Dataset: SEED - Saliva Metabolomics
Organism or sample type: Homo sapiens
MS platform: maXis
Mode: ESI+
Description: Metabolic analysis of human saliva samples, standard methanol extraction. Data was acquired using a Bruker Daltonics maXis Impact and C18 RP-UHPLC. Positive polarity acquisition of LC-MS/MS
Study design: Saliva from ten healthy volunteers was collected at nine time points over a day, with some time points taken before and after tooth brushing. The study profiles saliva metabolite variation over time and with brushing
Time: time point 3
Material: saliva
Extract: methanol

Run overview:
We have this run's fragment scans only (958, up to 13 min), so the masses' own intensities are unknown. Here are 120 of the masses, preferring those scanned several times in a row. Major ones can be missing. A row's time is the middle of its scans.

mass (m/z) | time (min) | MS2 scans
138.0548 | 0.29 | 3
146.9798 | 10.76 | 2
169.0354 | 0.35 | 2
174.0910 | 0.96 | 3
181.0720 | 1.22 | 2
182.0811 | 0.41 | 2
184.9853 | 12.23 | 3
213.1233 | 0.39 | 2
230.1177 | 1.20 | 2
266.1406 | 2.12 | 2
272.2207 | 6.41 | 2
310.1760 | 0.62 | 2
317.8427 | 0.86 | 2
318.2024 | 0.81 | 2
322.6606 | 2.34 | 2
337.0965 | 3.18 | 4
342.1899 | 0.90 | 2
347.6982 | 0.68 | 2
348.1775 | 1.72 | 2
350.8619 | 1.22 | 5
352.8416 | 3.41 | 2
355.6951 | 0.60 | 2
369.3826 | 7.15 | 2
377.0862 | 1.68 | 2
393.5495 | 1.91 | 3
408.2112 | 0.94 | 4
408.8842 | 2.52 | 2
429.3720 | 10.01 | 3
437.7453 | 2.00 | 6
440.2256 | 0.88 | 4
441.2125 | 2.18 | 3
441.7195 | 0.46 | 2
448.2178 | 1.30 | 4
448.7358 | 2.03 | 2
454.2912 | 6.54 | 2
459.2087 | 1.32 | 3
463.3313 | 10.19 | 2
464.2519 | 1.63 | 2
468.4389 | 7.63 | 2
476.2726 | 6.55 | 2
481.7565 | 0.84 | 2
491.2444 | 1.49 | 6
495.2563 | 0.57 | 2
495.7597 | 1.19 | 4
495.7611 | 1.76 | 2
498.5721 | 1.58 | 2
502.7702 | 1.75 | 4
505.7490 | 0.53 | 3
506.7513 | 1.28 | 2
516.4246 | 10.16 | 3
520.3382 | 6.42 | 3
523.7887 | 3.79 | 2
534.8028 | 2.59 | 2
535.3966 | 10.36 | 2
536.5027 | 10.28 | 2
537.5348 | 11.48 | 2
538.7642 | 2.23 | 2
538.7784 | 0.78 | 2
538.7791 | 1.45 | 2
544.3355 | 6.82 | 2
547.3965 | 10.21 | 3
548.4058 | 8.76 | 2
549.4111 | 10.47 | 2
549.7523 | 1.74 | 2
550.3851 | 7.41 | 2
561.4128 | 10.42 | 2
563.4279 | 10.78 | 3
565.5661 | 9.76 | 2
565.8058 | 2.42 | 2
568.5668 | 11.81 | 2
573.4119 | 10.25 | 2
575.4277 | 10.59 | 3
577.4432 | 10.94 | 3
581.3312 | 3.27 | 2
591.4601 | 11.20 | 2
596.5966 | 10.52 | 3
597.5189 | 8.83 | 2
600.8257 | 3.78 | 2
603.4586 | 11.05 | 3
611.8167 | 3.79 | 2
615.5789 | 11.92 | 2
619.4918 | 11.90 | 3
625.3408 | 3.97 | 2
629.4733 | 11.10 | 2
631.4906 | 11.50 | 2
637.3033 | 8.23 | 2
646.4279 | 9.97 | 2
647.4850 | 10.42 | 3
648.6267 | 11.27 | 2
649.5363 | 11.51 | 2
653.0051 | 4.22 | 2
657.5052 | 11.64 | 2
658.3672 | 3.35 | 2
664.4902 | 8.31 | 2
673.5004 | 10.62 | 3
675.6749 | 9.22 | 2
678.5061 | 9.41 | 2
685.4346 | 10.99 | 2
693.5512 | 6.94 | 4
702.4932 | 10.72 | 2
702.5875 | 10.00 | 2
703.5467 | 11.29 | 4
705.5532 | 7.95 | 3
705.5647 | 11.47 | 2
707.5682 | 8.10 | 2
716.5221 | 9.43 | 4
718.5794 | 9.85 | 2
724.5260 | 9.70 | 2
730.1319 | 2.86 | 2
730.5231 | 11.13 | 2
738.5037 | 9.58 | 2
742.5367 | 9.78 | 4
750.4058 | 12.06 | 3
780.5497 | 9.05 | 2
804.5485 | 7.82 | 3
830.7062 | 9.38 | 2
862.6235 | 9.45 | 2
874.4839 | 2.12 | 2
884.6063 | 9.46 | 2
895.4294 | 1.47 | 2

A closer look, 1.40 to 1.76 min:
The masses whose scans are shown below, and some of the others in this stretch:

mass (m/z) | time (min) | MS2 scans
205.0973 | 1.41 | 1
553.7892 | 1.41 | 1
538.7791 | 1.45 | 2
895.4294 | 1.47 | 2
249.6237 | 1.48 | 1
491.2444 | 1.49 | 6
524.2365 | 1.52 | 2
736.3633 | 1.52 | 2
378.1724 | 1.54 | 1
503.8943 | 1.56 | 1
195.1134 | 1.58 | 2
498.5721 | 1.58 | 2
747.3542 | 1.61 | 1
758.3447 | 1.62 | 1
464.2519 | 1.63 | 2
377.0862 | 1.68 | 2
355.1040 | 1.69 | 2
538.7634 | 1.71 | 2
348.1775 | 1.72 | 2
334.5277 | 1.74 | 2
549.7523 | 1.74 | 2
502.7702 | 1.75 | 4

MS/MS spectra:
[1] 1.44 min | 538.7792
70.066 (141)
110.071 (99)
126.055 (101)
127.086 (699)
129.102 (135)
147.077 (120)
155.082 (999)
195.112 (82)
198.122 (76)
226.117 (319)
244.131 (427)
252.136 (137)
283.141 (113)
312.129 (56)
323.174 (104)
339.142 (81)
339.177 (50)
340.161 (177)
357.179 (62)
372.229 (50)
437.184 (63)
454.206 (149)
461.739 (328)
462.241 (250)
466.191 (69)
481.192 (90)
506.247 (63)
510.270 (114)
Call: Fragments with one fitting formula: 129.102 C6H13N2O+, 126.055 C6H8NO2+, 70.066 C4H8N+. Formula: undetermined. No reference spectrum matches.

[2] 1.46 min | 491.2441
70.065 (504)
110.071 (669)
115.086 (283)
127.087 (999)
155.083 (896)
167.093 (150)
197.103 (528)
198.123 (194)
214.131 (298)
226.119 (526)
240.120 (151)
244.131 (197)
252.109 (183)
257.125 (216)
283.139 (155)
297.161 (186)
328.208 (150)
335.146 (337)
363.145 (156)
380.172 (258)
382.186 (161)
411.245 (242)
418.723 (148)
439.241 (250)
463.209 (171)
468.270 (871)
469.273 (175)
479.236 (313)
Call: Fragments with one fitting formula: 127.087 C6H11N2O+, 115.086 C5H11N2O+, 70.065 C4H8N+. Possible markers: 70.065 (proline immonium). Formula: undetermined. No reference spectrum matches.

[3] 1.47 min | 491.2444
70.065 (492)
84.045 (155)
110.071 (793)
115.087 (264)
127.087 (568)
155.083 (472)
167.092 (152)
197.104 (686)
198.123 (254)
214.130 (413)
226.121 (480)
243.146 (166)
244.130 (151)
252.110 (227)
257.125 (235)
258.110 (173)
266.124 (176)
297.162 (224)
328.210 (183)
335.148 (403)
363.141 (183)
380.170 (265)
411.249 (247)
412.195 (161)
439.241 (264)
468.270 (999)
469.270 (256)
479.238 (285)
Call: Fragments with one fitting formula: 127.087 C6H11N2O+, 115.087 C5H11N2O+, 84.045 C4H6NO+, 70.065 C4H8N+. Possible markers: 84.045 (glutamate or glutamine fragment), 70.065 (proline immonium). Formula: undetermined. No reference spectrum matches.

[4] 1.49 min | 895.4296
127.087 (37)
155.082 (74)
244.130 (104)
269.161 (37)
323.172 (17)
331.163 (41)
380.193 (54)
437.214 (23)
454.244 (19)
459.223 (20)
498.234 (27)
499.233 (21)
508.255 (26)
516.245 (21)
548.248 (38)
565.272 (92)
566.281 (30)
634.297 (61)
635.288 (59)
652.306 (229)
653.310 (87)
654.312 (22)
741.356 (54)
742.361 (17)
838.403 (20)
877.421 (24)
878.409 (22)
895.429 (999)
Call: Mass differences fit H2O to 877.421. Fragments with one fitting formula: 127.087 C6H11N2O+. Formula: undetermined. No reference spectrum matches.

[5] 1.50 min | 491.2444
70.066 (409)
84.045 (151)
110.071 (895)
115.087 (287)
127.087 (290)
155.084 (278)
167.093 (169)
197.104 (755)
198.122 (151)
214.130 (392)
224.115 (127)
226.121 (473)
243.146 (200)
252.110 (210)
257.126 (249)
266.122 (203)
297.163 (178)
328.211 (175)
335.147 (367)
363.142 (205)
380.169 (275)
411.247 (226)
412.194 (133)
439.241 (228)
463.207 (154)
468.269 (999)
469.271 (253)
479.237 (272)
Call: Fragments with one fitting formula: 127.087 C6H11N2O+, 115.087 C5H11N2O+, 70.066 C4H8N+. Possible markers: 70.066 (proline immonium). Formula: undetermined. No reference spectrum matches.

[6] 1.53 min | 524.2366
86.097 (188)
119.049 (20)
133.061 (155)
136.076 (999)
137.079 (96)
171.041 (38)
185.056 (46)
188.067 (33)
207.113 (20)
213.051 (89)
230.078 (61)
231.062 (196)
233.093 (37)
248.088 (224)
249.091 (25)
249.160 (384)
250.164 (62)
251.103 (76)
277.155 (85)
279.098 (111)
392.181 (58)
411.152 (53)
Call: Ion C23H34N5O9+, likely [M+H]+ of C23H33N5O9; structure open. Likely class: Polypeptides.
Peaks:
- m/z 392.181 C19H26N3O6+
- m/z 279.098 C13H15N2O5+
- m/z 277.155 C15H21N2O3+
- m/z 251.103 C12H15N2O4+
- m/z 249.160 C14H21N2O2+
- m/z 231.062 C8H11N2O6+
- m/z 213.051 C8H9N2O5+
- m/z 185.056 C7H9N2O4+
- m/z 136.076 C8H10NO+
- m/z 133.061 C4H9N2O3+
- m/z 86.097 C5H12N+

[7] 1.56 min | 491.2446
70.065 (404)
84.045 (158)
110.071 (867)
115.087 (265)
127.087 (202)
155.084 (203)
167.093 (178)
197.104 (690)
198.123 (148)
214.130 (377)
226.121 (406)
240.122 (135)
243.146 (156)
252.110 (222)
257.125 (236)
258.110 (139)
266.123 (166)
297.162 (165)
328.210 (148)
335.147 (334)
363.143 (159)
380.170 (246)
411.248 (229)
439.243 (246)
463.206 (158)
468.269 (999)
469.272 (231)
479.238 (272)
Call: Fragments with one fitting formula: 127.087 C6H11N2O+, 115.087 C5H11N2O+, 84.045 C4H6NO+, 70.065 C4H8N+. Possible markers: 84.045 (glutamate or glutamine fragment), 70.065 (proline immonium). Formula: undetermined. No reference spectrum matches.

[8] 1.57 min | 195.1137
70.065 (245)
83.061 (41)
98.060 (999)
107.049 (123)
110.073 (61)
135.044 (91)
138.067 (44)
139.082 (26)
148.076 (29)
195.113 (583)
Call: Composition C10H15N2O2+; not identified further. Possibly formed in the source.
Peaks:
- m/z 195.113 C10H15N2O2+ (precursor)
- m/z 135.044 C8H7O2+ loss of C2H8N2
- m/z 107.049 C7H7O+ loss of C3H8N2O
- m/z 98.060 C5H8NO+ loss of C5H7NO
- m/z 70.065 C4H8N+

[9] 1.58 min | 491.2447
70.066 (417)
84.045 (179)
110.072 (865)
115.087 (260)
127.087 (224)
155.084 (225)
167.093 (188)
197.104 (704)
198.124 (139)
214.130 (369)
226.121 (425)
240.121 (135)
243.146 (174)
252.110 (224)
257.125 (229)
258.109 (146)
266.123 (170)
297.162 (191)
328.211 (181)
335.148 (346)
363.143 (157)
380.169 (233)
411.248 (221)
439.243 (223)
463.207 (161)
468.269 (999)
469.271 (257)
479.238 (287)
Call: Fragments with one fitting formula: 127.087 C6H11N2O+, 115.087 C5H11N2O+, 84.045 C4H6NO+, 70.066 C4H8N+. Possible markers: 84.045 (glutamate or glutamine fragment), 70.066 (proline immonium). Formula: undetermined. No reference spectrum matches.

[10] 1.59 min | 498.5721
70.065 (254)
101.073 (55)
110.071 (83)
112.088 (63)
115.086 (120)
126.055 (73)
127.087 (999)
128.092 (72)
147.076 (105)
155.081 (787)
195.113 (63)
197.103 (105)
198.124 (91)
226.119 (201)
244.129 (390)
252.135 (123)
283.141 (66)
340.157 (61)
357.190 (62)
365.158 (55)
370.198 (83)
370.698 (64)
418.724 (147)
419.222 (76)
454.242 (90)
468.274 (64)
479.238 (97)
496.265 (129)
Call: Fragments with one fitting formula: 147.076 C5H11N2O3+, 127.087 C6H11N2O+, 126.055 C6H8NO2+, 115.086 C5H11N2O+, 70.065 C4H8N+. Possible markers: 70.065 (proline immonium). Formula: undetermined. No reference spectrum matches.

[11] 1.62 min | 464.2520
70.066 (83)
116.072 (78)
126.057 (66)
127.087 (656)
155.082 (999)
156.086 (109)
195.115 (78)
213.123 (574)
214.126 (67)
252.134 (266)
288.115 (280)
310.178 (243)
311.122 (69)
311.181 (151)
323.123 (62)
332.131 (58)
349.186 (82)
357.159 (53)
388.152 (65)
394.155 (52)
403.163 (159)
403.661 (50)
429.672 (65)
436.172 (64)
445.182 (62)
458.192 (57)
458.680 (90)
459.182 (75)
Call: [M+H]+ of C22H33N5O6; probably NCC(=O)N1CCCC1C(=O)N1CCCC1C(=O)N1CCCC1C(=O)N1CCCC1C(=O)O or a near isomer. Likely class: Polypeptides.
Peaks:
- m/z 349.186 C17H25N4O4+
- m/z 323.123 C15H19N2O6+
- m/z 311.122 C14H19N2O6+
- m/z 252.134 C12H18N3O3+
- m/z 213.123 C10H17N2O3+
- m/z 195.115 C15H15+
- m/z 155.082 C7H11N2O2+

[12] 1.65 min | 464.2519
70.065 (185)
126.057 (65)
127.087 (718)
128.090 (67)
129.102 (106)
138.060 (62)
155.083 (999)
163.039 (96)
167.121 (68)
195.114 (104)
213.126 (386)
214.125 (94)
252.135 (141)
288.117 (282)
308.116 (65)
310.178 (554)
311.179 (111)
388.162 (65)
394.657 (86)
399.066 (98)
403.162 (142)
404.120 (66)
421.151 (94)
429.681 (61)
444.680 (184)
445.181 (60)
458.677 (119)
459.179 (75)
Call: Composition C22H34N5O6+; not identified further. Likely class: Polypeptides.
Peaks:
- m/z 310.178 C20H24NO2+
- m/z 288.117 C11H18N3O6+
- m/z 252.135 C12H18N3O3+
- m/z 213.126 C15H17O+
- m/z 163.039 C9H7O3+
- m/z 129.102 C6H13N2O+
- m/z 127.087 C6H11N2O+
- m/z 70.065 C4H8N+

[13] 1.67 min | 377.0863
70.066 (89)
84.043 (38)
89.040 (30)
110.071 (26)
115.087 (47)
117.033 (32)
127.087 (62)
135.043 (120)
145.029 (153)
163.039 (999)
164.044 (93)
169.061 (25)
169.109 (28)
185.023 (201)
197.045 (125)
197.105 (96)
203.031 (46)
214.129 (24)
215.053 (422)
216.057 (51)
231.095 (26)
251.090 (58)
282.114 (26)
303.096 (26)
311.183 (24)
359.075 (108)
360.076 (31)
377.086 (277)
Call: Tentatively Chlorogenic Acid, O=C(C=Cc1ccc(O)c(O)c1)OC1CC(O)(C(=O)O)CC(O)C1O or a related isomer (C16H18O9, [M+Na]+).
Peaks:
- m/z 377.086 C16H18NaO9+ (precursor)
- m/z 359.075 C16H16NaO8+ loss of H2O
- m/z 203.031 C9H8NaO4+
- m/z 197.045 C9H9O5+
- m/z 163.039 C9H7O3+
- m/z 145.029 C9H5O2+
- m/z 135.043 C8H7O2+

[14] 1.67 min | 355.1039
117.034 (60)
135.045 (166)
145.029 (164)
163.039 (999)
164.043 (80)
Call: Appears at about the same time as scan 13, and the two masses fit one molecule, C16H18O9, as [M+Na]+ there and [M+H]+ here. Putatively Chlorogenic Acid (C16H18O9, [M+H]+): O=C(C=Cc1ccc(O)c(O)c1)OC1CC(O)(C(=O)O)CC(O)C1O Ambiguous: Cryptochlorogenic acid (O=C(C=Cc1ccc(O)c(O)c1)OC1C(O)CC(O)(C(=O)O)CC1O) fits too.
Peaks:
- m/z 163.039 C9H7O3+
- m/z 145.029 C9H5O2+
- m/z 135.045 C8H7O2+
- m/z 117.034 C8H5O+

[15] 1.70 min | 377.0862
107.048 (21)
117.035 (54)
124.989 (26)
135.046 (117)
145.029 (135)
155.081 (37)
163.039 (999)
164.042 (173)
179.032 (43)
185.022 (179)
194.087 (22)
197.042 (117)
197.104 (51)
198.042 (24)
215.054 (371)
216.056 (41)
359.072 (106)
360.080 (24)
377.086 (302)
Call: Appears at about the same time as scan 14, and the two masses fit one molecule, C16H18O9, as [M+H]+ there and [M+Na]+ here. Tentatively Chlorogenic Acid, O=C(C=Cc1ccc(O)c(O)c1)OC1CC(O)(C(=O)O)CC(O)C1O or a related isomer (C16H18O9, [M+Na]+).
Peaks:
- m/z 377.086 C16H18NaO9+ (precursor)
- m/z 359.072 C16H16NaO8+ loss of H2O
- m/z 215.054 C9H11O6+
- m/z 197.042 C7H10NaO5+
- m/z 179.032 C9H7O4+
- m/z 163.039 C9H7O3+

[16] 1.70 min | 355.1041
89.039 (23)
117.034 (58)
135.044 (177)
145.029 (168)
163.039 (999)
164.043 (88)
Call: Appears at about the same time as scan 13, and the two masses fit one molecule, C16H18O9, as [M+Na]+ there and [M+H]+ here. Level 2: Chlorogenic Acid | C16H18O9 | [M+H]+ | O=C(O)C1(O)CC(O)C(O)C(OC(=O)C=Cc2ccc(O)c(O)c2)C1 Could also be Cryptochlorogenic acid (O=C(C=Cc1ccc(O)c(O)c1)OC1C(O)CC(O)(C(=O)O)CC1O).
Peaks:
- m/z 163.039 C9H7O3+
- m/z 145.029 C9H5O2+
- m/z 135.044 C8H7O2+
- m/z 117.034 C8H5O+
- m/z 89.039 C7H5+

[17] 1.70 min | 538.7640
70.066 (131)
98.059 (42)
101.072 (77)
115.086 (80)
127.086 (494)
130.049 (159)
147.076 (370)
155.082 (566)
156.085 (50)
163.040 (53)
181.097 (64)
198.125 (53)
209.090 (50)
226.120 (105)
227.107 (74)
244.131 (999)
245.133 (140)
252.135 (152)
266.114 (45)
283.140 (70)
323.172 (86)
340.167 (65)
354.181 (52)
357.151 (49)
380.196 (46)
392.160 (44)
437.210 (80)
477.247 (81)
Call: Fragments with one fitting formula: 147.076 C5H11N2O3+, 130.049 C5H8NO3+, 127.086 C6H11N2O+, 115.086 C5H11N2O+, 70.066 C4H8N+. Formula: undetermined. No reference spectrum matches.

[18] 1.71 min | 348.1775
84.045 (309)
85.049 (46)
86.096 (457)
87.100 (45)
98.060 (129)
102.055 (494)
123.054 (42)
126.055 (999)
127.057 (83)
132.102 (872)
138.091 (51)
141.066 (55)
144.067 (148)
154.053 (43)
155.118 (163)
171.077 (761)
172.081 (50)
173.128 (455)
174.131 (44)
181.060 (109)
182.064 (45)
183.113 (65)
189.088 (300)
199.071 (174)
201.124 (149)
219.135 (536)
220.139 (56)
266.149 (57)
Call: Ion C14H26N3O7+, likely [M+H]+ of C14H25N3O7; structure open.
Peaks:
- m/z 266.149 C13H20N3O3+
- m/z 219.135 C12H17N3O+•
- m/z 201.124 C12H15N3+•
- m/z 199.071 C8H11N2O4+
- m/z 189.088 C10H11N3O+•
- m/z 183.113 C9H15N2O2+
- m/z 181.060 C8H9N2O3+
- m/z 173.128 C8H17N2O2+
- m/z 171.077 C7H11N2O3+
- m/z 155.118 C8H15N2O+
- m/z 141.066 C6H9N2O2+
- m/z 138.091 C8H12NO+
- m/z 132.102 C6H14NO2+
- m/z 126.055 C6H8NO2+
- m/z 123.054 C6H7N2O+
- m/z 102.055 C4H8NO2+
- m/z 98.060 C5H8NO+
- m/z 86.096 C5H12N+
- m/z 84.045 C4H6NO+
Chance of each structure for C14H25N3O7 [M+H]+:
- Glu-Ser-Leu, CC(C)CC(NC(=O)C(CO)NC(=O)C(N)CCC(=O)O)C(=O)O 10%
- Glu-Ser-Ile, CCC(C)C(NC(=O)C(CO)NC(=O)C(N)CCC(=O)O)C(=O)O 4%
- other 86%

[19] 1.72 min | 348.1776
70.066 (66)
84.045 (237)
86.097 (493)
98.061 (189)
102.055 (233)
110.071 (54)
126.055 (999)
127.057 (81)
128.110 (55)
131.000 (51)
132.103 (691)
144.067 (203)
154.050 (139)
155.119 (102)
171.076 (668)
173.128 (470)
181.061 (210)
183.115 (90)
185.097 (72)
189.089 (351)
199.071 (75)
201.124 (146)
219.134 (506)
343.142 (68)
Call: Ion C14H26N3O7+, likely [M+H]+ of C14H25N3O7; structure open. Likely class: Polypeptides.
Peaks:
- m/z 219.134 C9H19N2O4+
- m/z 201.124 C12H15N3+•
- m/z 199.071 C8H11N2O4+
- m/z 189.089 C10H11N3O+•
- m/z 181.061 C8H9N2O3+
- m/z 173.128 C8H17N2O2+
- m/z 171.076 C7H11N2O3+
- m/z 154.050 C7H8NO3+
- m/z 144.067 C9H8N2+•
- m/z 126.055 C6H8NO2+
- m/z 110.071 C5H8N3+
- m/z 102.055 C4H8NO2+
- m/z 86.097 C5H12N+
- m/z 84.045 C4H6NO+
- m/z 70.066 C4H8N+
Chance of each structure for C14H25N3O7 [M+H]+:
- Glu-Ser-Leu, CC(C)CC(NC(=O)C(CO)NC(=O)C(N)CCC(=O)O)C(=O)O 10%
- Glu-Ser-Ile, CCC(C)C(NC(=O)C(CO)NC(=O)C(N)CCC(=O)O)C(=O)O 4%
- other 86%

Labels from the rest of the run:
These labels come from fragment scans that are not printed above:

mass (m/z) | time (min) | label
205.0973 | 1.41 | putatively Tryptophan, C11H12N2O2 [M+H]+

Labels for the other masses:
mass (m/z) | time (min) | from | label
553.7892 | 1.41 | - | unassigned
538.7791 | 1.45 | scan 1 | unassigned
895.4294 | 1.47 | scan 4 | unassigned
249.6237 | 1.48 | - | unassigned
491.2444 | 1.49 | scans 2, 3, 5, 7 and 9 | unassigned
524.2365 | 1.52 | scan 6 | probably C23H33N5O9 [M+H]+
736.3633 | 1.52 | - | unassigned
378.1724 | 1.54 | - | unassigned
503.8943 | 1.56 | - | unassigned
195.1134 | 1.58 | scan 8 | C10H15N2O2+
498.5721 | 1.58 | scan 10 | unassigned
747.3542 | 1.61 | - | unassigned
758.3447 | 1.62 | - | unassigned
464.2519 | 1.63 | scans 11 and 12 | likely NCC(=O)N1CCCC1C(=O)N1CCCC1C(=O)N1CCCC1C(=O)N1CCCC1C(=O)O or an isomer, C22H33N5O6 [M+H]+
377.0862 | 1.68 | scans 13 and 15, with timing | probably [M+Na]+ of the molecule that gives 355.1040 (putatively Chlorogenic Acid or an isomer)
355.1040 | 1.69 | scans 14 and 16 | putatively Chlorogenic Acid or an isomer, C16H18O9 [M+H]+
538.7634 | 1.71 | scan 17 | unassigned
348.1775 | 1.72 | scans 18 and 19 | probably C14H25N3O7 [M+H]+
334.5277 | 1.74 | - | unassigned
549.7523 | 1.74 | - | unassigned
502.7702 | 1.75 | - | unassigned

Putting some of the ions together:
- At 1.69 min, 2 masses probably come from one molecule, putatively Chlorogenic Acid or an isomer (C16H18O9): 355.1040 [M+H]+ and 377.0862 [M+Na]+.